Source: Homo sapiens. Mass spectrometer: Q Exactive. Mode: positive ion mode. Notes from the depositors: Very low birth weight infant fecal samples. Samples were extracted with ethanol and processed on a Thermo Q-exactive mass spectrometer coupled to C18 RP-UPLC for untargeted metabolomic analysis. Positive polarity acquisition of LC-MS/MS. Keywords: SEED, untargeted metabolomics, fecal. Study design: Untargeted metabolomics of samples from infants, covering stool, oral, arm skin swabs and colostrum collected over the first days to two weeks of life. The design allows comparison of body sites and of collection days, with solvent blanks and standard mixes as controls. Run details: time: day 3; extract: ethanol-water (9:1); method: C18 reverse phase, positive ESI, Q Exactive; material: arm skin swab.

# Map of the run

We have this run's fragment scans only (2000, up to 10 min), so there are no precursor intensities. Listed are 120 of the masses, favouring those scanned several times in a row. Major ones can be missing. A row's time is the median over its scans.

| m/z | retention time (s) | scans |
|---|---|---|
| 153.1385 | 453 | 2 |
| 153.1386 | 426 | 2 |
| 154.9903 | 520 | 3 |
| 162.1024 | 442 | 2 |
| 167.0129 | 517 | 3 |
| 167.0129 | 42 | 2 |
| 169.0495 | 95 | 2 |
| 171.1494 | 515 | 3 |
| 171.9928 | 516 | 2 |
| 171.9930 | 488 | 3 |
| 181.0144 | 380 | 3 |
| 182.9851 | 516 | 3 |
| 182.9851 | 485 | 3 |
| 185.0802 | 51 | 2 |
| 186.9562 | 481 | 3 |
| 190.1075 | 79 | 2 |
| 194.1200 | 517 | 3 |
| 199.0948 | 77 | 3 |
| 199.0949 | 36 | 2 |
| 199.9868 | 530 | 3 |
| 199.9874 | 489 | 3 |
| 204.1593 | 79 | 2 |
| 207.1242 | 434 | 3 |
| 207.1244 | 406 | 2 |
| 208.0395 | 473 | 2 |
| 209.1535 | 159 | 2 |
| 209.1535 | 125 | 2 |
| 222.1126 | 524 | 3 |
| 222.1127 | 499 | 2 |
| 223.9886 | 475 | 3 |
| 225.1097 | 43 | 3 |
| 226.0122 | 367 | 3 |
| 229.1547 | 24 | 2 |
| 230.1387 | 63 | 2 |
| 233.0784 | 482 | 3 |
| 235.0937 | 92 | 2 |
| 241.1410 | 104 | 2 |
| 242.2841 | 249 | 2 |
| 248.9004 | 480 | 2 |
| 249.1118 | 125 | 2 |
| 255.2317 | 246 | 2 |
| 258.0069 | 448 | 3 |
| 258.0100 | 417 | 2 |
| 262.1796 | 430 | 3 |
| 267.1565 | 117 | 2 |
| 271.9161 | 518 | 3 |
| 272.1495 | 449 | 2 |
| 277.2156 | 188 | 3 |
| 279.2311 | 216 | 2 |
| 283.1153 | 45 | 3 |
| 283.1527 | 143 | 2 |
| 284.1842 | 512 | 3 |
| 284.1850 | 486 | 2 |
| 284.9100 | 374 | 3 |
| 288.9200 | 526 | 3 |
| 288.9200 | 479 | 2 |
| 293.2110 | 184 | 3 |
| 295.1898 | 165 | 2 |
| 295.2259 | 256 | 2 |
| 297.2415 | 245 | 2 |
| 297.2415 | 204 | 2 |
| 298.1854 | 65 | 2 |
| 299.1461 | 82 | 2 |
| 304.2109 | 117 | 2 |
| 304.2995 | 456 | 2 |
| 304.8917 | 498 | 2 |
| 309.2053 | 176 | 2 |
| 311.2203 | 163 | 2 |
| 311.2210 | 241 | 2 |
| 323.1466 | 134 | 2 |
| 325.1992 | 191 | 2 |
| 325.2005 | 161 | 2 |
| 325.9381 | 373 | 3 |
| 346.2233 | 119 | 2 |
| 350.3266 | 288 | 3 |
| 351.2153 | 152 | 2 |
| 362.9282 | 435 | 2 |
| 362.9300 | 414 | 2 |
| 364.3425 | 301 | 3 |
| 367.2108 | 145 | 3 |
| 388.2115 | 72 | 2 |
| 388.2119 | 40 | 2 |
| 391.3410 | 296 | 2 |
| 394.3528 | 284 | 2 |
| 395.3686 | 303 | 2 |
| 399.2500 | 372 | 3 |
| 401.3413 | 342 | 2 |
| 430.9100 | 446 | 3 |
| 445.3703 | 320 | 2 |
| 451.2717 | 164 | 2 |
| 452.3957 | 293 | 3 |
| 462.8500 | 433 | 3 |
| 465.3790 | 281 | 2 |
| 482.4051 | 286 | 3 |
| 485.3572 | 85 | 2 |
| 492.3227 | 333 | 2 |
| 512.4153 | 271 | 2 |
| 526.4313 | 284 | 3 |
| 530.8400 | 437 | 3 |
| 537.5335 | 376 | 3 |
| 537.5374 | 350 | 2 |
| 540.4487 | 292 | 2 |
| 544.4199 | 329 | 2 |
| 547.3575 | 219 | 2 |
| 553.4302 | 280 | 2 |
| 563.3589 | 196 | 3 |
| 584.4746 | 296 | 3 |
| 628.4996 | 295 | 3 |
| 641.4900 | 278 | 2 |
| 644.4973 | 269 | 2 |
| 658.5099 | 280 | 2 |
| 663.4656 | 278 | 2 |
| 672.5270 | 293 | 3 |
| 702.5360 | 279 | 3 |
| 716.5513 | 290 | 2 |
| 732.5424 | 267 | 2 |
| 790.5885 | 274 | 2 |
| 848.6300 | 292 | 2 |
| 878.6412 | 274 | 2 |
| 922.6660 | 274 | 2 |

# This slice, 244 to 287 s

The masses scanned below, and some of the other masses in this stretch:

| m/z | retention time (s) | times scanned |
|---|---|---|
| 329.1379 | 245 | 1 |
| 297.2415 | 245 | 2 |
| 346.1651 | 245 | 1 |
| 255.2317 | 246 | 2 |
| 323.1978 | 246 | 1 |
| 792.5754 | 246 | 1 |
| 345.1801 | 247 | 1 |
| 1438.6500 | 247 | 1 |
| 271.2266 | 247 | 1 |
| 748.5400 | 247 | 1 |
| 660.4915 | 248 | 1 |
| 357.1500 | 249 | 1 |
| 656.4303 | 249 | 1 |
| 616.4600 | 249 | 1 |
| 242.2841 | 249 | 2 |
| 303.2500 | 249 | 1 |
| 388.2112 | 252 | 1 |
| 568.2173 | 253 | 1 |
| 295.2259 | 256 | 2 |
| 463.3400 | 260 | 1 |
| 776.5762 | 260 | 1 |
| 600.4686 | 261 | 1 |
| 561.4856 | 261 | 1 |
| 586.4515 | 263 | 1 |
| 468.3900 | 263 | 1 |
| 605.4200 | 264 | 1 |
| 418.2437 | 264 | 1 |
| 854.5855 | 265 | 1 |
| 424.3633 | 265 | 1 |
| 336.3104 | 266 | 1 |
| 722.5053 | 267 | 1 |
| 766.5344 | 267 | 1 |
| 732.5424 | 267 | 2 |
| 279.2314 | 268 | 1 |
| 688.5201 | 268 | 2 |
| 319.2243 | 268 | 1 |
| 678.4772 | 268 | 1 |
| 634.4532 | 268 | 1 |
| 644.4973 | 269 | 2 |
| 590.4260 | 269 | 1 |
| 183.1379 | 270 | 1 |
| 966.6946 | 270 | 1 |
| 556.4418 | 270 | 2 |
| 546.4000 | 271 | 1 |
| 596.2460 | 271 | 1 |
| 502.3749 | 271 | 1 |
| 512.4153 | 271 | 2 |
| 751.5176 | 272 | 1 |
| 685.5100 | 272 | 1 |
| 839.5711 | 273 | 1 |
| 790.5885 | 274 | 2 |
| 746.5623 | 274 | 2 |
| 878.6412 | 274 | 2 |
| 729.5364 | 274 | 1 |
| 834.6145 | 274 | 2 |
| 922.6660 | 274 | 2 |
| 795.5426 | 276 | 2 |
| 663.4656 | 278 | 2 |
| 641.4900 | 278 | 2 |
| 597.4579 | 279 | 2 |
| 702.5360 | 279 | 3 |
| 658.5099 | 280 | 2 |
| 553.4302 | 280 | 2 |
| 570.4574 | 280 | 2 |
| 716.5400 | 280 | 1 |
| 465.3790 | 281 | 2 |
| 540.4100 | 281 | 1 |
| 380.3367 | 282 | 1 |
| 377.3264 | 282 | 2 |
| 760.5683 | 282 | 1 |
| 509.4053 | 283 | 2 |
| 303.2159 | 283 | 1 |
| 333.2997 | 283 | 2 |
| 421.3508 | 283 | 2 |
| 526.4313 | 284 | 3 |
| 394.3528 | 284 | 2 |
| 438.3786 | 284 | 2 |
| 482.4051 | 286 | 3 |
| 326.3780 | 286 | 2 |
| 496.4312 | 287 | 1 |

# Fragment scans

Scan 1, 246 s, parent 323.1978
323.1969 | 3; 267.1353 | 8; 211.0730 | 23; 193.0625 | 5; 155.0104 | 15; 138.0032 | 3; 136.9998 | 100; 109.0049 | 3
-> Composition C17H32KO3+; not identified further. Another ion of the same compound would help confirm this.
Fragment ions:
- m/z 136.9998 C5H6KO2+
- m/z 155.0104 C5H8KO3+
- m/z 193.0625 C9H14KO2+
- m/z 211.0730 C9H16KO3+
- m/z 267.1353 C13H24KO3+
- m/z 323.1969 precursor

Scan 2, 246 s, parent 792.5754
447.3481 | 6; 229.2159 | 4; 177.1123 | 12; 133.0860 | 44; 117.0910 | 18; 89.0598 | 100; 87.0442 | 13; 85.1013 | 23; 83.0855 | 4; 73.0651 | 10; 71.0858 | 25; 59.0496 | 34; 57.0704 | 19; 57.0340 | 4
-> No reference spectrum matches. No confident formula. Low-mass fragments fit 89.0598 C4H9O2+, 87.0442 C4H7O2+, 85.1013 C6H13+, 73.0651 C4H9O+, 71.0858 C5H11+, 59.0496 C3H7O+, 57.0704 C4H9+. Often a marker: 89.0598 (polyethylene glycol unit); isomers are possible.

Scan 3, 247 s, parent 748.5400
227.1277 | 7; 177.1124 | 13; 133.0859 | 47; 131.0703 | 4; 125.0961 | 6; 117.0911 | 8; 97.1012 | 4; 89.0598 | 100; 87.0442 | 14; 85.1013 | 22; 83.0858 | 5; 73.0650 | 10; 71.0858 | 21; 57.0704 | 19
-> [M+NH4]+ of C36H74O14; a weak lead is CCCCCCCCCCOCCOCCOCCOCCOCCOCCOCCOCCOCCOCCOCCOCCOCCO or something close to it. Likely class: Organooxygen compounds.
Fragment ions:
- m/z 57.0704 C4H9+
- m/z 71.0858 C5H11+
- m/z 73.0650 C4H9O+
- m/z 83.0858 C6H11+
- m/z 85.1013 C6H13+
- m/z 87.0442 C4H7O2+
- m/z 89.0598 C4H9O2+
- m/z 97.1012 C7H13+
- m/z 117.0911 C6H13O2+
- m/z 125.0961 C8H13O+
- m/z 131.0703 C6H11O3+
- m/z 133.0859 C6H13O3+
- m/z 177.1124 C8H17O4+
- m/z 227.1277 C12H19O4+

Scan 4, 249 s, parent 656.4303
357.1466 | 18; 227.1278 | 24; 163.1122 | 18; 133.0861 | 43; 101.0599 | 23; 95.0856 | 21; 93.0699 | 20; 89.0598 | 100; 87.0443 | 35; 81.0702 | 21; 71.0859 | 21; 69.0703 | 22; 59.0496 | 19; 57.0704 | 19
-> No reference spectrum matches. No confident formula. Low-mass fragments fit 163.1122 C11H15O+, 95.0856 C7H11+, 93.0699 C7H9+, 89.0598 C4H9O2+, 87.0443 C4H7O2+, 81.0702 C6H9+, 71.0859 C5H11+, 69.0703 C5H9+, 59.0496 C3H7O+, 57.0704 C4H9+. Often a marker: 89.0598 (polyethylene glycol unit); isomers are possible.

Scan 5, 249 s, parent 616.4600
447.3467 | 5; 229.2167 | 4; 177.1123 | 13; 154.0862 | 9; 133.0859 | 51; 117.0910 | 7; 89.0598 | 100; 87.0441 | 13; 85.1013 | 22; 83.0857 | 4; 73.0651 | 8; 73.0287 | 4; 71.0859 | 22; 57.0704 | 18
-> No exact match. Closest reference: Polidocanol, CCCCCCCCCCCCOCCOCCOCCOCCOCCOCCOCCOCCOCCO ([M+NH4]+ 600.4681), shifted by +15.9949 (+O). That gives C30H62O11 ([M+NH4]+). Likely change: an extra oxygen (hydroxylated or oxidized form). Treat the relationship as a lead only.
Fragment ions:
- m/z 57.0704 C4H9+
- m/z 71.0859 C5H11+
- m/z 73.0651 C4H9O+
- m/z 83.0857 C6H11+
- m/z 85.1013 C6H13+
- m/z 87.0441 C4H7O2+
- m/z 89.0598 C4H9O2+
- m/z 117.0910 C6H13O2+
- m/z 133.0859 C6H13O3+
- m/z 177.1123 C8H17O4+
- m/z 229.2167 C14H29O2+

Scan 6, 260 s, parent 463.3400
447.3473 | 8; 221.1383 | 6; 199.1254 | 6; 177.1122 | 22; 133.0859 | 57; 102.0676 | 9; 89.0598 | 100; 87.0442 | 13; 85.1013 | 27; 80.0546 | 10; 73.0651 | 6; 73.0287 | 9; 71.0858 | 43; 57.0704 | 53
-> Ion formula probably C26H48NaO5+. Another ion of the same compound would help confirm this.
Fragment ions:
- m/z 57.0704 C4H9+
- m/z 71.0858 C5H11+
- m/z 73.0287 C3H5O2+
- m/z 73.0651 C4H9O+
- m/z 85.1013 C6H13+
- m/z 87.0442 C4H7O2+

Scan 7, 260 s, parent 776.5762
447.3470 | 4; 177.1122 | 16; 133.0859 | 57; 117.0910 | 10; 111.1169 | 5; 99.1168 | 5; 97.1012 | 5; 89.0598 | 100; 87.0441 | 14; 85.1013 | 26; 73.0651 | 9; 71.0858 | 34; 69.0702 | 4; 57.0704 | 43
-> C38H82NO14+; most likely C38H78O14 as [M+NH4]+. No structure assigned. Likely class: Organooxygen compounds.
Fragment ions:
- m/z 57.0704 C4H9+
- m/z 69.0702 C5H9+
- m/z 71.0858 C5H11+
- m/z 73.0651 C4H9O+
- m/z 85.1013 C6H13+
- m/z 87.0441 C4H7O2+
- m/z 89.0598 C4H9O2+
- m/z 97.1012 C7H13+
- m/z 99.1168 C7H15+
- m/z 111.1169 C8H15+
- m/z 117.0910 C6H13O2+
- m/z 133.0859 C6H13O3+
- m/z 177.1122 C8H17O4+

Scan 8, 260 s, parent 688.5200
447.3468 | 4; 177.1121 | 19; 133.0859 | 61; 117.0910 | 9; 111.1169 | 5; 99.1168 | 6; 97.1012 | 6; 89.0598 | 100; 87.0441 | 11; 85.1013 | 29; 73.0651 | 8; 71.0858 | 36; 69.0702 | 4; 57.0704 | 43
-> [M+NH4]+ of C34H70O12; a weak lead is CCCCCCCCCCCCOCCOCCOCCOCCOCCOCCOCCOCCOCCOCCOCCO or something close to it. Likely class: Organooxygen compounds.
Fragment ions:
- m/z 57.0704 C4H9+
- m/z 69.0702 C5H9+
- m/z 71.0858 C5H11+
- m/z 73.0651 C4H9O+
- m/z 85.1013 C6H13+
- m/z 87.0441 C4H7O2+
- m/z 89.0598 C4H9O2+
- m/z 97.1012 C7H13+
- m/z 99.1168 C7H15+
- m/z 111.1169 C8H15+
- m/z 117.0910 C6H13O2+
- m/z 133.0859 C6H13O3+
- m/z 177.1121 C8H17O4+

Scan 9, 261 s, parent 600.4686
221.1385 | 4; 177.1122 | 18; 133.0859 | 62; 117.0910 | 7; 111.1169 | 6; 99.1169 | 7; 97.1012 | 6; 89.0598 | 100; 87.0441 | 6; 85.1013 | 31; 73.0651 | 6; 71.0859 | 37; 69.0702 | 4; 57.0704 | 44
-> C30H62O10, seen as [M+NH4]+. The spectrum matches Polidocanol, O(CCOCCCCCCCCCCCC)CCOCCOCCOCCOCCOCCOCCOCCO (MSI level 2). Branching and double-bond position are not determined by this spectrum. Belongs to Organic oxygen compounds / Organooxygen compounds.
Fragment ions:
- m/z 57.0704 C4H9+
- m/z 69.0702 C5H9+
- m/z 71.0859 C5H11+
- m/z 73.0651 C4H9O+
- m/z 85.1013 C6H13+
- m/z 87.0441 C4H7O2+
- m/z 89.0598 C4H9O2+
- m/z 97.1012 C7H13+
- m/z 99.1169 C7H15+
- m/z 111.1169 C8H15+
- m/z 117.0910 C6H13O2+
- m/z 133.0859 C6H13O3+
- m/z 177.1122 C8H17O4+
- m/z 221.1385 C10H21O5+

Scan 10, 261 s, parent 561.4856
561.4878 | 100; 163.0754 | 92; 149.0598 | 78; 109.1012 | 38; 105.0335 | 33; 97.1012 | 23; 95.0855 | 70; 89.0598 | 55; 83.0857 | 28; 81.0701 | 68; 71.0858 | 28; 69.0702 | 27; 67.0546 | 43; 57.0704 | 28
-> Ion formula probably C36H65O4+.
Fragment ions:
- m/z 57.0704 C4H9+
- m/z 67.0546 C5H7+
- m/z 69.0702 C5H9+
- m/z 71.0858 C5H11+
- m/z 81.0701 C6H9+
- m/z 83.0857 C6H11+
- m/z 95.0855 C7H11+
- m/z 97.1012 C7H13+
- m/z 105.0335 C7H5O+
- m/z 109.1012 C8H13+
- m/z 149.0598 C9H9O2+
- m/z 163.0754 C10H11O2+
- m/z 561.4878 precursor

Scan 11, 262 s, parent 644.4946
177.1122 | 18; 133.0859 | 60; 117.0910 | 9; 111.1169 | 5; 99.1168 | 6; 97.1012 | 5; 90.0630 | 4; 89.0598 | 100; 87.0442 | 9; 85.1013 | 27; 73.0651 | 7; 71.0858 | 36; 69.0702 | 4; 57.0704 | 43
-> [M+NH4]+ of C32H66O11; a weak lead is CCCCCCCCCCCCOCCOCCOCCOCCOCCOCCOCCOCCOCCOCCO or something close to it. Likely class: Organooxygen compounds.
Fragment ions:
- m/z 57.0704 C4H9+
- m/z 69.0702 C5H9+
- m/z 71.0858 C5H11+
- m/z 73.0651 C4H9O+
- m/z 85.1013 C6H13+
- m/z 87.0442 C4H7O2+
- m/z 89.0598 C4H9O2+
- m/z 97.1012 C7H13+
- m/z 99.1168 C7H15+
- m/z 111.1169 C8H15+
- m/z 117.0910 C6H13O2+
- m/z 133.0859 C6H13O3+
- m/z 177.1122 C8H17O4+

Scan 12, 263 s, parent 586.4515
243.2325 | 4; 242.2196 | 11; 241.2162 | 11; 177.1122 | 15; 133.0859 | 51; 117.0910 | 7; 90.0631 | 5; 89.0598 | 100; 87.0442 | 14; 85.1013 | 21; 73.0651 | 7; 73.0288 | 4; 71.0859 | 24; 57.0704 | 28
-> [M+NH4]+ of C29H60O10; a weak lead is CCCCCCCCCCCOCCOCCOCCOCCOCCOCCOCCOCCOCCO or something close to it. Likely class: Organooxygen compounds.
Fragment ions:
- m/z 57.0704 C4H9+
- m/z 71.0859 C5H11+
- m/z 73.0288 C3H5O2+
- m/z 73.0651 C4H9O+
- m/z 85.1013 C6H13+
- m/z 87.0442 C4H7O2+
- m/z 89.0598 C4H9O2+
- m/z 117.0910 C6H13O2+
- m/z 133.0859 C6H13O3+
- m/z 177.1122 C8H17O4+
- m/z 241.2162 C15H29O2+
- m/z 243.2325 C15H31O2+

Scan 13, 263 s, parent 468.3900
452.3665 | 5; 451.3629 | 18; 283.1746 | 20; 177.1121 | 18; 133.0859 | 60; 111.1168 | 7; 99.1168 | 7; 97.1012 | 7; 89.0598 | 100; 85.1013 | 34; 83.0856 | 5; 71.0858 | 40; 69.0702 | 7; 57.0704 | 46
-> [M+NH4]+ of C24H50O7; a weak lead is Hexaethylene glycol monododecyl ether, CCCCCCCCCCCCOCCOCCOCCOCCOCCOCCO or something close to it. Likely class: Organooxygen compounds.
Fragment ions:
- m/z 57.0704 C4H9+
- m/z 69.0702 C5H9+
- m/z 71.0858 C5H11+
- m/z 83.0856 C6H11+
- m/z 85.1013 C6H13+
- m/z 97.1012 C7H13+
- m/z 99.1168 C7H15+
- m/z 111.1168 C8H15+
- m/z 283.1746 C12H27O7+
- m/z 451.3629 C24H51O7+

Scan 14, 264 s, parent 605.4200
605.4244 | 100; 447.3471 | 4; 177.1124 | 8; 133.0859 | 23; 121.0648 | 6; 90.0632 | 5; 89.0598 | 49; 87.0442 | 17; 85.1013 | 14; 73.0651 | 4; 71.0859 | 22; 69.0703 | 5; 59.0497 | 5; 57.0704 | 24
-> Elutes with scan 9, and together they fit one molecule, C30H62O10, as [M+NH4]+ there and [M+Na]+ here. From this scan alone: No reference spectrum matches. No confident formula. Low-mass fragments fit 89.0598 C4H9O2+, 87.0442 C4H7O2+, 85.1013 C6H13+, 73.0651 C4H9O+, 71.0859 C5H11+, 69.0703 C5H9+, 59.0497 C3H7O+, 57.0704 C4H9+. Often a marker: 89.0598 (polyethylene glycol unit); isomers are possible.

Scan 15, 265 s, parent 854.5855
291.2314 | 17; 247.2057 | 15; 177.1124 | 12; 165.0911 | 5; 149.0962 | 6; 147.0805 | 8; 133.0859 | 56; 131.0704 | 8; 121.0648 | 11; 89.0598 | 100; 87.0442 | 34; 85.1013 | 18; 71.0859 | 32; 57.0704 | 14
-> [M+NH4]+ of C43H80O15; a weak lead is CCCCCCCCCc1ccc(OCCOCCOCCOCCOCCOCCOCCOCCOCCOCCOCCOCCOCCOCCO)cc1 or something close to it. Likely class: Phenol ethers.
Possible structures for C43H80O15 [M+NH4]+ (probability):
- CCCCCCCCCc1ccc(OCCOCCOCCOCCOCCOCCOCCOCCOCCOCCOCCOCCOCCOCCO)cc1: 33%
- CCC(C)CCC(CC)c1ccc(OCCOCCOCCOCCOCCOCCOCCOCCOCCOCCOCCOCCOCCOCCO)cc1: 6%
- CCCCCCC(C)(C)c1ccc(OCCOCCOCCOCCOCCOCCOCCOCCOCCOCCOCCOCCOCCOCCO)cc1: 4%
- none of these: 57%
Fragment ions:
- m/z 57.0704 C4H9+
- m/z 71.0859 C5H11+
- m/z 85.1013 C6H13+
- m/z 87.0442 C4H7O2+
- m/z 89.0598 C4H9O2+
- m/z 121.0648 C8H9O+
- m/z 131.0704 C6H11O3+
- m/z 133.0859 C6H13O3+
- m/z 147.0805 C10H11O+
- m/z 149.0962 C10H13O+
- m/z 165.0911 C10H13O2+
- m/z 177.1124 C8H17O4+
- m/z 247.2057 C17H27O+
- m/z 291.2314 C19H31O2+

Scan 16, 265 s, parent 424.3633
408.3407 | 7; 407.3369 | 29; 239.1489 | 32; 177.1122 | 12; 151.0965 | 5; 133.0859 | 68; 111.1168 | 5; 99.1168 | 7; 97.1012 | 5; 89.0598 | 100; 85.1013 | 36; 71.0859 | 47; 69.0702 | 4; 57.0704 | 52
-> [M+NH4]+ of C22H46O6; a weak lead is Laureth-5, CCCCCCCCCCCCOCCOCCOCCOCCOCCO or something close to it. Likely class: Organooxygen compounds.
Fragment ions:
- m/z 57.0704 C4H9+
- m/z 69.0702 C5H9+
- m/z 71.0859 C5H11+
- m/z 85.1013 C6H13+
- m/z 97.1012 C7H13+
- m/z 99.1168 C7H15+
- m/z 111.1168 C8H15+
- m/z 151.0965 C6H15O4+
- m/z 239.1489 C10H23O6+
- m/z 407.3369 C22H47O6+

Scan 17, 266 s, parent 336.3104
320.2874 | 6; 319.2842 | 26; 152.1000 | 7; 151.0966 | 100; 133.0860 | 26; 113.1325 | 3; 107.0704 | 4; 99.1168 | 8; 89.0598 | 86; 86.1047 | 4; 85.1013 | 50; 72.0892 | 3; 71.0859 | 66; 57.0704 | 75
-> Likely Triethylene Glycol Monododecyl Ether, CCCCCCCCCCCCOCCOCCOCCO or a close isomer (C18H38O4, [M+NH4]+). Likely class: Organooxygen compounds.
Fragment ions:
- m/z 57.0704 C4H9+
- m/z 71.0859 C5H11+
- m/z 85.1013 C6H13+
- m/z 99.1168 C7H15+
- m/z 107.0704 C4H11O3+
- m/z 151.0966 C6H15O4+
- m/z 319.2842 C18H39O4+

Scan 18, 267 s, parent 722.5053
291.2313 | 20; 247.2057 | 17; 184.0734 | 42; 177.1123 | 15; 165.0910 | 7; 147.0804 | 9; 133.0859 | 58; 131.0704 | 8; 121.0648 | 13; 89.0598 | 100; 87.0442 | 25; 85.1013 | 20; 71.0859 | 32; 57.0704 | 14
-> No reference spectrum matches. No confident formula. Low-mass fragments fit 89.0598 C4H9O2+, 87.0442 C4H7O2+, 85.1013 C6H13+, 71.0859 C5H11+, 57.0704 C4H9+. Often a marker: 89.0598 (polyethylene glycol unit); isomers are possible.

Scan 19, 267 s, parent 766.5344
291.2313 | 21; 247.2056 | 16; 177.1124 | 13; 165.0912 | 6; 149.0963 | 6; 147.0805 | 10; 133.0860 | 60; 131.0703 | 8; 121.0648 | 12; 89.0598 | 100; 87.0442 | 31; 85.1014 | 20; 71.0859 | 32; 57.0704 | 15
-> [M+NH4]+ of C39H72O13; a weak lead is CCCCCCCCCc1ccc(OCCOCCOCCOCCOCCOCCOCCOCCOCCOCCOCCOCCO)cc1 or something close to it.
Possible structures for C39H72O13 [M+NH4]+ (probability):
- CCCCCCCCCc1ccc(OCCOCCOCCOCCOCCOCCOCCOCCOCCOCCOCCOCCO)cc1: 33%
- CCCCCCC(C)(C)c1ccc(OCCOCCOCCOCCOCCOCCOCCOCCOCCOCCOCCOCCO)cc1: 4%
- none of these: 63%
Fragment ions:
- m/z 57.0704 C4H9+
- m/z 71.0859 C5H11+
- m/z 85.1014 C6H13+
- m/z 87.0442 C4H7O2+
- m/z 89.0598 C4H9O2+
- m/z 121.0648 C8H9O+
- m/z 131.0703 C6H11O3+
- m/z 133.0860 C6H13O3+
- m/z 147.0805 C10H11O+
- m/z 149.0963 C10H13O+
- m/z 165.0912 C10H13O2+
- m/z 177.1124 C8H17O4+
- m/z 247.2056 C17H27O+
- m/z 291.2313 C19H31O2+

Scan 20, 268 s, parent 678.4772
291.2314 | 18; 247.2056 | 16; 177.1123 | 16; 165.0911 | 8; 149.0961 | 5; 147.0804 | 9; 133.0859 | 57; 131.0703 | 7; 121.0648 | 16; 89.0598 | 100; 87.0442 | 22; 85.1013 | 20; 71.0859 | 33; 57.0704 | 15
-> [M+NH4]+ of C35H64O11; a weak lead is CCCCCCCCCc1ccc(OCCOCCOCCOCCOCCOCCOCCOCCOCCOCCO)cc1 or something close to it.
Possible structures for C35H64O11 [M+NH4]+ (probability):
- CCCCCCCCCc1ccc(OCCOCCOCCOCCOCCOCCOCCOCCOCCOCCO)cc1: 18%
- CCCCCCC(C)(C)c1ccc(OCCOCCOCCOCCOCCOCCOCCOCCOCCOCCO)cc1: 14%
- CC(C)CC(C)CC(C)c1ccc(OCCOCCOCCOCCOCCOCCOCCOCCOCCOCCO)cc1: 6%
- none of these: 62%
Fragment ions:
- m/z 57.0704 C4H9+
- m/z 71.0859 C5H11+
- m/z 85.1013 C6H13+
- m/z 87.0442 C4H7O2+
- m/z 89.0598 C4H9O2+
- m/z 121.0648 C8H9O+
- m/z 131.0703 C6H11O3+
- m/z 133.0859 C6H13O3+
- m/z 147.0804 C10H11O+
- m/z 149.0961 C10H13O+
- m/z 165.0911 C10H13O2+
- m/z 177.1123 C8H17O4+
- m/z 247.2056 C17H27O+
- m/z 291.2314 C19H31O2+

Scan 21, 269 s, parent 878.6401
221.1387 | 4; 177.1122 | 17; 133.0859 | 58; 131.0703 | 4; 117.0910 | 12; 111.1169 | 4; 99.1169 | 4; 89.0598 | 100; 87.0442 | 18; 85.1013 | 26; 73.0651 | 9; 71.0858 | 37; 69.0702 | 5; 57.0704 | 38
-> [M+NH4]+ of C43H88O16; a weak lead is CCCCCCCCCCCCCOCCOCCOCCOCCOCCOCCOCCOCCOCCOCCOCCOCCOCCOCCOCCO or something close to it. Likely class: Organooxygen compounds.
Possible structures for C43H88O16 [M+NH4]+ (probability):
- CCCCCCCCCCCCCOCCOCCOCCOCCOCCOCCOCCOCCOCCOCCOCCOCCOCCOCCOCCO: 28%
- CC(C)CCCCCCCCCCOCCOCCOCCOCCOCCOCCOCCOCCOCCOCCOCCOCCOCCOCCOCCO: 7%
- none of these: 65%
Fragment ions:
- m/z 57.0704 C4H9+
- m/z 69.0702 C5H9+
- m/z 71.0858 C5H11+
- m/z 73.0651 C4H9O+
- m/z 85.1013 C6H13+
- m/z 87.0442 C4H7O2+
- m/z 89.0598 C4H9O2+
- m/z 117.0910 C6H13O2+
- m/z 131.0703 C6H11O3+
- m/z 133.0859 C6H13O3+
- m/z 177.1122 C8H17O4+

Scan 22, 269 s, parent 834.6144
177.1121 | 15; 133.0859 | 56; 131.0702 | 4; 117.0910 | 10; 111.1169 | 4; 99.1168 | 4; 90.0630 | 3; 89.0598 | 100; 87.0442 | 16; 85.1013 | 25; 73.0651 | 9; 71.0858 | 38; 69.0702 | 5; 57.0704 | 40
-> C41H88NO15+; most likely C41H84O15 as [M+NH4]+. No structure assigned. Likely class: Organooxygen compounds.
Possible structures for C41H84O15 [M+NH4]+ (probability):
- CCCCCCCCCCCCCOCCOCCOCCOCCOCCOCCOCCOCCOCCOCCOCCOCCOCCOCCO: 28%
- CC(C)CCCCCCCCCCOCCOCCOCCOCCOCCOCCOCCOCCOCCOCCOCCOCCOCCOCCO: 6%
- none of these: 66%
Fragment ions:
- m/z 57.0704 C4H9+
- m/z 69.0702 C5H9+
- m/z 71.0858 C5H11+
- m/z 73.0651 C4H9O+
- m/z 85.1013 C6H13+
- m/z 87.0442 C4H7O2+
- m/z 89.0598 C4H9O2+
- m/z 99.1168 C7H15+
- m/z 111.1169 C8H15+
- m/z 117.0910 C6H13O2+
- m/z 131.0702 C6H11O3+
- m/z 133.0859 C6H13O3+
- m/z 177.1121 C8H17O4+

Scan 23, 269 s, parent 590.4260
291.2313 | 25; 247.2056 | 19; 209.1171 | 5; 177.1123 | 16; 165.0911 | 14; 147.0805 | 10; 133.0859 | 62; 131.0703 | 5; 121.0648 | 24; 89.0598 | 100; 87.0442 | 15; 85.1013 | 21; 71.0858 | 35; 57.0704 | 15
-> [M+NH4]+ of C31H56O9; a weak lead is CCCCCCCCCc1ccc(OCCOCCOCCOCCOCCOCCOCCOCCO)cc1 or something close to it. Likely class: Phenol ethers.
Possible structures for C31H56O9 [M+NH4]+ (probability):
- CCCCCCCCCc1ccc(OCCOCCOCCOCCOCCOCCOCCOCCO)cc1: 30%
- CCCCCCC(C)(C)c1ccc(OCCOCCOCCOCCOCCOCCOCCOCCO)cc1: 20%
- none of these: 50%
Fragment ions:
- m/z 57.0704 C4H9+
- m/z 71.0858 C5H11+
- m/z 85.1013 C6H13+
- m/z 87.0442 C4H7O2+
- m/z 121.0648 C8H9O+
- m/z 131.0703 C6H11O3+
- m/z 147.0805 C10H11O+
- m/z 165.0911 C10H13O2+
- m/z 209.1171 C12H17O3+
- m/z 247.2056 C17H27O+
- m/z 291.2313 C19H31O2+

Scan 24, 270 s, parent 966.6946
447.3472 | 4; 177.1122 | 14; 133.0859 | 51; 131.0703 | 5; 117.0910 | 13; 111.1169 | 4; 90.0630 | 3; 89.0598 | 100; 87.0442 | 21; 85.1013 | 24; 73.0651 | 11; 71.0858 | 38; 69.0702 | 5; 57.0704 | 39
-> [M+NH4]+ of C47H96O18; a weak lead is CCCCCCCCCCCCCOCCOCCOCCOCCOCCOCCOCCOCCOCCOCCOCCOCCOCCOCCOCCOCCOCCO or something close to it.
Possible structures for C47H96O18 [M+NH4]+ (probability):
- CCCCCCCCCCCCCOCCOCCOCCOCCOCCOCCOCCOCCOCCOCCOCCOCCOCCOCCOCCOCCOCCO: 28%
- CC(C)CCCCCCCCCCOCCOCCOCCOCCOCCOCCOCCOCCOCCOCCOCCOCCOCCOCCOCCOCCOCCO: 15%
- none of these: 57%
Fragment ions:
- m/z 57.0704 C4H9+
- m/z 69.0702 C5H9+
- m/z 71.0858 C5H11+
- m/z 73.0651 C4H9O+
- m/z 85.1013 C6H13+
- m/z 87.0442 C4H7O2+
- m/z 89.0598 C4H9O2+
- m/z 117.0910 C6H13O2+
- m/z 131.0703 C6H11O3+
- m/z 133.0859 C6H13O3+
- m/z 177.1122 C8H17O4+

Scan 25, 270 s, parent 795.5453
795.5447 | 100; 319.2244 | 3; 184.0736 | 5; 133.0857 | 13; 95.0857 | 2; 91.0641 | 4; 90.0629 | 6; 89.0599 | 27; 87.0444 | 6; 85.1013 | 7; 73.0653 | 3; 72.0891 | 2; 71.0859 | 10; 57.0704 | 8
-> C39H80NaO14+; most likely C39H80O14 as [M+Na]+. No structure assigned. Likely class: Organooxygen compounds. Another ion of the same compound would help confirm this.
Fragment ions:
- m/z 57.0704 C4H9+
- m/z 71.0859 C5H11+
- m/z 73.0653 C4H9O+
- m/z 85.1013 C6H13+
- m/z 87.0444 C4H7O2+
- m/z 89.0599 C4H9O2+
- m/z 95.0857 C7H11+
- m/z 133.0857 C6H13O3+
- m/z 795.5447 precursor

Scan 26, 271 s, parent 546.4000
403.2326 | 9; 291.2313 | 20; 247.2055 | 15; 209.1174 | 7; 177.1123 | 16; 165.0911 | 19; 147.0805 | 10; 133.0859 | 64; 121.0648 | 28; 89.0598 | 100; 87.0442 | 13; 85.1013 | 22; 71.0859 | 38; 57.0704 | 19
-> [M+NH4]+ of C29H52O8; a weak lead is CCCCCCCCCc1ccc(OCCOCCOCCOCCOCCOCCOCCO)cc1 or something close to it. Likely class: Benzene and substituted derivatives.
Possible structures for C29H52O8 [M+NH4]+ (probability):
- CCCCCCCCCc1ccc(OCCOCCOCCOCCOCCOCCOCCO)cc1: 22%
- CCCCCCC(C)(C)c1ccc(OCCOCCOCCOCCOCCOCCOCCO)cc1: 18%
- none of these: 60%
Fragment ions:
- m/z 57.0704 C4H9+
- m/z 71.0859 C5H11+
- m/z 85.1013 C6H13+
- m/z 87.0442 C4H7O2+
- m/z 121.0648 C8H9O+
- m/z 147.0805 C10H11O+
- m/z 165.0911 C10H13O2+
- m/z 209.1174 C12H17O3+
- m/z 247.2055 C17H27O+
- m/z 291.2313 C19H31O2+
- m/z 403.2326 C20H35O8+

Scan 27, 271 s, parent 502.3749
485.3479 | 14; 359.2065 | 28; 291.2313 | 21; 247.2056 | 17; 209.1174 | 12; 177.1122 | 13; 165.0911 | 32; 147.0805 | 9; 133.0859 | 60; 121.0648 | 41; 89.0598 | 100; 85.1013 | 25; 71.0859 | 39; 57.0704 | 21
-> C27H52NO7+; most likely C27H48O7 as [M+NH4]+. No structure assigned. Likely class: Benzene and substituted derivatives.
Possible structures for C27H48O7 [M+NH4]+ (probability):
- CCCCCCC(C)(C)c1ccc(OCCOCCOCCOCCOCCOCCO)cc1: 21%
- CCCCCCCCCc1ccc(OCCOCCOCCOCCOCCOCCO)cc1: 14%
- none of these: 65%
Fragment ions:
- m/z 57.0704 C4H9+
- m/z 71.0859 C5H11+
- m/z 85.1013 C6H13+
- m/z 121.0648 C8H9O+
- m/z 147.0805 C10H11O+
- m/z 165.0911 C10H13O2+
- m/z 209.1174 C12H17O3+
- m/z 247.2056 C17H27O+
- m/z 359.2065 C18H31O7+
- m/z 485.3479 C27H49O7+

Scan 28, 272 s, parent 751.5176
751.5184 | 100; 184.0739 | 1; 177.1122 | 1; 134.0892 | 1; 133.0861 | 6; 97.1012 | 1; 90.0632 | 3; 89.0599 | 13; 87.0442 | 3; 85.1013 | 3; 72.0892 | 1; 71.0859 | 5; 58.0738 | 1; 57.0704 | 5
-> Ion formula probably C37H76NaO13+. Another ion of the same compound would help confirm this.
Fragment ions:
- m/z 57.0704 C4H9+
- m/z 71.0859 C5H11+
- m/z 85.1013 C6H13+
- m/z 87.0442 C4H7O2+
- m/z 89.0599 C4H9O2+
- m/z 97.1012 C7H13+
- m/z 133.0861 C6H13O3+
- m/z 177.1122 C8H17O4+
- m/z 751.5184 precursor

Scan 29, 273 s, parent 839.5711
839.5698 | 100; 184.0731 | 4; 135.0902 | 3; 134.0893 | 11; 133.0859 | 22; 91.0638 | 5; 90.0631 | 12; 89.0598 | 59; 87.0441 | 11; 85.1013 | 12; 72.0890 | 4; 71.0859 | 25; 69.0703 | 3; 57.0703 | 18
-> Comes out with scan 22, and together they fit one molecule, C41H84O15, as [M+NH4]+ there and [M+Na]+ here. The ion is then C41H84NaO15+.
Fragment ions:
- m/z 57.0703 C4H9+
- m/z 69.0703 C5H9+
- m/z 71.0859 C5H11+
- m/z 85.1013 C6H13+
- m/z 87.0441 C4H7O2+
- m/z 89.0598 C4H9O2+
- m/z 133.0859 C6H13O3+
- m/z 839.5698 precursor

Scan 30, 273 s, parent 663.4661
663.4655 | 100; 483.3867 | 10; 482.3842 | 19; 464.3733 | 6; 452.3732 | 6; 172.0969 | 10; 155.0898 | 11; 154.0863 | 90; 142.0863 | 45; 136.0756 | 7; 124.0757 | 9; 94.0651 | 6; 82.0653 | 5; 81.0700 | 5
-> Composition C33H68NaO11+; not identified further. Another ion of the same compound would help confirm this. Much of the strong signal is not assigned to this ion.

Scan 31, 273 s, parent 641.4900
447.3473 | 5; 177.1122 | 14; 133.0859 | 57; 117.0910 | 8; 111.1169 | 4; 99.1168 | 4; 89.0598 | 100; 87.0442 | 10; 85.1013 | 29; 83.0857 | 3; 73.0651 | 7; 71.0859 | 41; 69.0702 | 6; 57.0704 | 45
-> Ion formula probably C32H69N2O10+. Another ion of the same compound would help confirm this.
Fragment ions:
- m/z 57.0704 C4H9+
- m/z 69.0702 C5H9+
- m/z 71.0859 C5H11+
- m/z 73.0651 C4H9O+
- m/z 85.1013 C6H13+
- m/z 87.0442 C4H7O2+
- m/z 89.0598 C4H9O2+
- m/z 111.1169 C8H15+
- m/z 117.0910 C6H13O2+
- m/z 133.0859 C6H13O3+
- m/z 177.1122 C8H17O4+

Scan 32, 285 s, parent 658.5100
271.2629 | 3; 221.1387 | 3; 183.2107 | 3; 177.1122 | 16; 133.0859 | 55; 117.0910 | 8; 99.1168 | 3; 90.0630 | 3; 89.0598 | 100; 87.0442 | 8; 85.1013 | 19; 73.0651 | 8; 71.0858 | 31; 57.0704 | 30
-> [M+NH4]+ of C33H68O11; a weak lead is C13-Alcohol-10-ethoxylate, CCCCCCCCCCCCCOCCOCCOCCOCCOCCOCCOCCOCCOCCOCCO or something close to it. Likely class: Organooxygen compounds.
Possible structures for C33H68O11 [M+NH4]+ (probability):
- C13-Alcohol-10-ethoxylate, CCCCCCCCCCCCCOCCOCCOCCOCCOCCOCCOCCOCCOCCOCCO: 38%
- CC(C)CCCCCCCCCCOCCOCCOCCOCCOCCOCCOCCOCCOCCOCCO: 4%
- none of these: 58%
Fragment ions:
- m/z 57.0704 C4H9+
- m/z 71.0858 C5H11+
- m/z 73.0651 C4H9O+
- m/z 85.1013 C6H13+
- m/z 87.0442 C4H7O2+
- m/z 89.0598 C4H9O2+
- m/z 117.0910 C6H13O2+
- m/z 133.0859 C6H13O3+
- m/z 177.1122 C8H17O4+

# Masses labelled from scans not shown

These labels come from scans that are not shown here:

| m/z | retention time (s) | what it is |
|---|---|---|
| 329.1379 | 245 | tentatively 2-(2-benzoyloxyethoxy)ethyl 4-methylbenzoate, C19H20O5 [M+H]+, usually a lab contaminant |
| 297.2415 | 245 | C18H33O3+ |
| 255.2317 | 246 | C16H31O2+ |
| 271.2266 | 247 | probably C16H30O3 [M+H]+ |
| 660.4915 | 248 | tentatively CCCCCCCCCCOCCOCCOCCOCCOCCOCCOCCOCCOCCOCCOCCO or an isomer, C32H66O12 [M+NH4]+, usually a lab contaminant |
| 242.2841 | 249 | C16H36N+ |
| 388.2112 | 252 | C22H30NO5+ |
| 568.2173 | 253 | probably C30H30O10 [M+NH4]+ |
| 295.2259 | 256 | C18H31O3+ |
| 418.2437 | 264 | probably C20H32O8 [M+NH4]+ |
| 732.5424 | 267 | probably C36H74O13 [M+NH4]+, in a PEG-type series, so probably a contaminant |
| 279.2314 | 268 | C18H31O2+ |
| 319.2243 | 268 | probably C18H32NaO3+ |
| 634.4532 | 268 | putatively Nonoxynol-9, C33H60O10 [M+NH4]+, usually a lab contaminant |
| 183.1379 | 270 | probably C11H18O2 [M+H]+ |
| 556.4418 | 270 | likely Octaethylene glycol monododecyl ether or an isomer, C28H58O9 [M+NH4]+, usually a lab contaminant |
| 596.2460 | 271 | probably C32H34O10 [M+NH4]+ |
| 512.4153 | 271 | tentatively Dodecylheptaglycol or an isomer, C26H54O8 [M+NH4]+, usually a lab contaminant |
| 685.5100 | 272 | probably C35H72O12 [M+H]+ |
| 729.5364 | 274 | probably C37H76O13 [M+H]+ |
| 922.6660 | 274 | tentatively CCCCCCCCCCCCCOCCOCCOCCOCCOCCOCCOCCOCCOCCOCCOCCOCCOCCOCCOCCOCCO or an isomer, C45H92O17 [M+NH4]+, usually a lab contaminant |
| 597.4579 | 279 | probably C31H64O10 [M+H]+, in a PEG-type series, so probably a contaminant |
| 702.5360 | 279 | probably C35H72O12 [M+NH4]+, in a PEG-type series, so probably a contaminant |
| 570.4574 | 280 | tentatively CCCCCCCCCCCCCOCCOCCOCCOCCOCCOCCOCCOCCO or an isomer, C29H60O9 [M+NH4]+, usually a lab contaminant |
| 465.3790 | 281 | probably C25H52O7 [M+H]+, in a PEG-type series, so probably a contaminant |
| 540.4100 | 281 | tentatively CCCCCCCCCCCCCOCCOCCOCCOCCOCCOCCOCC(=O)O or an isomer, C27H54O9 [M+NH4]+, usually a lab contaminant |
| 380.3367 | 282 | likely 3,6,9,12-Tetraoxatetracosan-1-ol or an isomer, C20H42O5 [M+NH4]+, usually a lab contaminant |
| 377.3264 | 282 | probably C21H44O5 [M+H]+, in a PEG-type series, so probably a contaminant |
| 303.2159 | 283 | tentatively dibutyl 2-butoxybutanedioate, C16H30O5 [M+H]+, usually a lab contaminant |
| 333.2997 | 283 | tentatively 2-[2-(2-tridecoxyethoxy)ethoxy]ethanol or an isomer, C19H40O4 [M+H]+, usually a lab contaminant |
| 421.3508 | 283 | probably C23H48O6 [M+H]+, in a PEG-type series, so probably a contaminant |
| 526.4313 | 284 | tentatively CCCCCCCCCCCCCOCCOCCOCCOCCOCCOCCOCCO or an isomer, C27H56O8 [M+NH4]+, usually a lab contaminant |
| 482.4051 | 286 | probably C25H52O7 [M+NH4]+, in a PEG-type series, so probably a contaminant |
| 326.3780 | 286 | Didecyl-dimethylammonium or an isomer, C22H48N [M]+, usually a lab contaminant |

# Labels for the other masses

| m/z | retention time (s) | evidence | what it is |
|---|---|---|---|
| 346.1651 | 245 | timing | probably [M+NH4]+ of the molecule that gives 329.1379 (tentatively 2-(2-benzoyloxyethoxy)ethyl 4-methylbenzoate), usually a lab contaminant |
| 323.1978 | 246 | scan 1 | probably C17H32KO3+ |
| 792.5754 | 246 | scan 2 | not assigned |
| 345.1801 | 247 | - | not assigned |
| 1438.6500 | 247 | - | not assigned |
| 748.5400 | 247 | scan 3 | tentatively CCCCCCCCCCOCCOCCOCCOCCOCCOCCOCCOCCOCCOCCOCCOCCOCCO or an isomer, C36H74O14 [M+NH4]+, usually a lab contaminant |
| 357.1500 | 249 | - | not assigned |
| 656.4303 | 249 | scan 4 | not assigned |
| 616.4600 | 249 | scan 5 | probably C30H62O11 [M+NH4]+ |
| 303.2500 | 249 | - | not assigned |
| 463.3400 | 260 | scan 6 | tentatively C26H48NaO5+ |
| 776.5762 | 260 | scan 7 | probably C38H78O14 [M+NH4]+ |
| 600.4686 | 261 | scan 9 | putatively Polidocanol or an isomer, C30H62O10 [M+NH4]+, usually a lab contaminant |
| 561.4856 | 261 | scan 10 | tentatively C36H65O4+ |
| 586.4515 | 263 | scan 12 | tentatively CCCCCCCCCCCOCCOCCOCCOCCOCCOCCOCCOCCOCCO or an isomer, C29H60O10 [M+NH4]+, usually a lab contaminant |
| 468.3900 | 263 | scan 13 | tentatively Hexaethylene glycol monododecyl ether or an isomer, C24H50O7 [M+NH4]+, usually a lab contaminant |
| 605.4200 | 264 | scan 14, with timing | probably [M+Na]+ of the molecule that gives 600.4686 (putatively Polidocanol or an isomer), usually a lab contaminant |
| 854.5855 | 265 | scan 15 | tentatively CCCCCCCCCc1ccc(OCCOCCOCCOCCOCCOCCOCCOCCOCCOCCOCCOCCOCCOCCO)cc1 or an isomer, C43H80O15 [M+NH4]+, usually a lab contaminant |
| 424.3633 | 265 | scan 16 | tentatively Laureth-5 or an isomer, C22H46O6 [M+NH4]+, usually a lab contaminant |
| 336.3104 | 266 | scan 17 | likely Triethylene Glycol Monododecyl Ether or an isomer, C18H38O4 [M+NH4]+, usually a lab contaminant |
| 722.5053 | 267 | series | probably an ethoxylated polymer, in a series 44.026 Da apart in neutral mass |
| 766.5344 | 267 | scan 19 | tentatively CCCCCCCCCc1ccc(OCCOCCOCCOCCOCCOCCOCCOCCOCCOCCOCCOCCO)cc1 or an isomer, C39H72O13 [M+NH4]+, usually a lab contaminant |
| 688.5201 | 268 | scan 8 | tentatively CCCCCCCCCCCCOCCOCCOCCOCCOCCOCCOCCOCCOCCOCCOCCO or an isomer, C34H70O12 [M+NH4]+, usually a lab contaminant |
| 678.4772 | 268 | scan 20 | tentatively CCCCCCCCCc1ccc(OCCOCCOCCOCCOCCOCCOCCOCCOCCOCCO)cc1 or an isomer, C35H64O11 [M+NH4]+, usually a lab contaminant |
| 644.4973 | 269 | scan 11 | tentatively CCCCCCCCCCCCOCCOCCOCCOCCOCCOCCOCCOCCOCCOCCO or an isomer, C32H66O11 [M+NH4]+, usually a lab contaminant |
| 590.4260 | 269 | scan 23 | tentatively CCCCCCCCCc1ccc(OCCOCCOCCOCCOCCOCCOCCOCCO)cc1 or an isomer, C31H56O9 [M+NH4]+, usually a lab contaminant |
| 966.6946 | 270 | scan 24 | tentatively CCCCCCCCCCCCCOCCOCCOCCOCCOCCOCCOCCOCCOCCOCCOCCOCCOCCOCCOCCOCCOCCO or an isomer, C47H96O18 [M+NH4]+, usually a lab contaminant |
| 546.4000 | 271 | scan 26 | tentatively CCCCCCCCCc1ccc(OCCOCCOCCOCCOCCOCCOCCO)cc1 or an isomer, C29H52O8 [M+NH4]+, usually a lab contaminant |
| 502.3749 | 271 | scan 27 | probably C27H48O7 [M+NH4]+, in a PEG-type series, so probably a contaminant |
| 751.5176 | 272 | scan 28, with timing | probably [M+Na]+ of the molecule that gives 729.5364 (C37H76O13) |
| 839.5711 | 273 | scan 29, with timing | probably [M+Na]+ of the molecule that gives 834.6145 (C41H84O15), in a PEG-type series, so probably a contaminant |
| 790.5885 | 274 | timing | probably [M+NH4]+ of the molecule that gives 795.5426 (C39H80O14) |
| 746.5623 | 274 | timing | probably [M+NH4]+ of the molecule that gives 729.5364 (C37H76O13) |
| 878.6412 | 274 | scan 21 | tentatively CCCCCCCCCCCCCOCCOCCOCCOCCOCCOCCOCCOCCOCCOCCOCCOCCOCCOCCOCCO or an isomer, C43H88O16 [M+NH4]+, usually a lab contaminant |
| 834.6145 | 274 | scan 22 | probably C41H84O15 [M+NH4]+, in a PEG-type series, so probably a contaminant |
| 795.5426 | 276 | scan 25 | probably C39H80O14 [M+Na]+ |
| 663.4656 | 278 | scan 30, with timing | probably [M+Na]+ of the molecule that gives 658.5099 (tentatively C13-Alcohol-10-ethoxylate or an isomer), usually a lab contaminant |
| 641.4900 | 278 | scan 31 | tentatively C32H69N2O10+ |
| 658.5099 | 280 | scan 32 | tentatively C13-Alcohol-10-ethoxylate or an isomer, C33H68O11 [M+NH4]+, usually a lab contaminant |
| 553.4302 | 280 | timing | probably [M+H]+ of the molecule that gives 570.4574 (tentatively CCCCCCCCCCCCCOCCOCCOCCOCCOCCOCCOCCOCCO or an isomer), usually a lab contaminant |
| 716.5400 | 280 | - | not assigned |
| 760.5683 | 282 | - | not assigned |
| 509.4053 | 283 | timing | probably [M+H]+ of the molecule that gives 526.4313 (tentatively CCCCCCCCCCCCCOCCOCCOCCOCCOCCOCCOCCO or an isomer), usually a lab contaminant |
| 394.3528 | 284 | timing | probably [M+NH4]+ of the molecule that gives 377.3264 (C21H44O5), in a PEG-type series, so probably a contaminant |
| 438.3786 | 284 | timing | probably [M+NH4]+ of the molecule that gives 421.3508 (C23H48O6), in a PEG-type series, so probably a contaminant |
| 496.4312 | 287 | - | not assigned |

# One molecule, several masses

- At 245 s, 2 masses probably come from one molecule, tentatively 2-(2-benzoyloxyethoxy)ethyl 4-methylbenzoate (C19H20O5), usually a lab contaminant: 329.1379 [M+H]+ and 346.1651 [M+NH4]+.
- At 261 s, 2 masses probably come from one molecule, putatively Polidocanol or an isomer (C30H62O10), usually a lab contaminant: 600.4686 [M+NH4]+ and 605.4200 [M+Na]+.
- At 274 s, 3 masses probably come from one molecule, C37H76O13: 729.5364 [M+H]+, 751.5176 [M+Na]+ and 746.5623 [M+NH4]+.
- At 274 s, 2 masses probably come from one molecule, C41H84O15, in a PEG-type series, so probably a contaminant: 834.6145 [M+NH4]+ and 839.5711 [M+Na]+.
- At 276 s, 2 masses probably come from one molecule, C39H80O14: 795.5426 [M+Na]+ and 790.5885 [M+NH4]+.
- At 280 s, 2 masses probably come from one molecule, tentatively C13-Alcohol-10-ethoxylate or an isomer (C33H68O11), usually a lab contaminant: 658.5099 [M+NH4]+ and 663.4656 [M+Na]+.
- At 280 s, 2 masses probably come from one molecule, tentatively CCCCCCCCCCCCCOCCOCCOCCOCCOCCOCCOCCOCCO or an isomer (C29H60O9), usually a lab contaminant: 570.4574 [M+NH4]+ and 553.4302 [M+H]+.
- At 282 s, 2 masses probably come from one molecule, C21H44O5, in a PEG-type series, so probably a contaminant: 377.3264 [M+H]+ and 394.3528 [M+NH4]+.
- At 283 s, 2 masses probably come from one molecule, C23H48O6, in a PEG-type series, so probably a contaminant: 421.3508 [M+H]+ and 438.3786 [M+NH4]+.
- At 284 s, 2 masses probably come from one molecule, tentatively CCCCCCCCCCCCCOCCOCCOCCOCCOCCOCCOCCO or an isomer (C27H56O8), usually a lab contaminant: 526.4313 [M+NH4]+ and 509.4053 [M+H]+.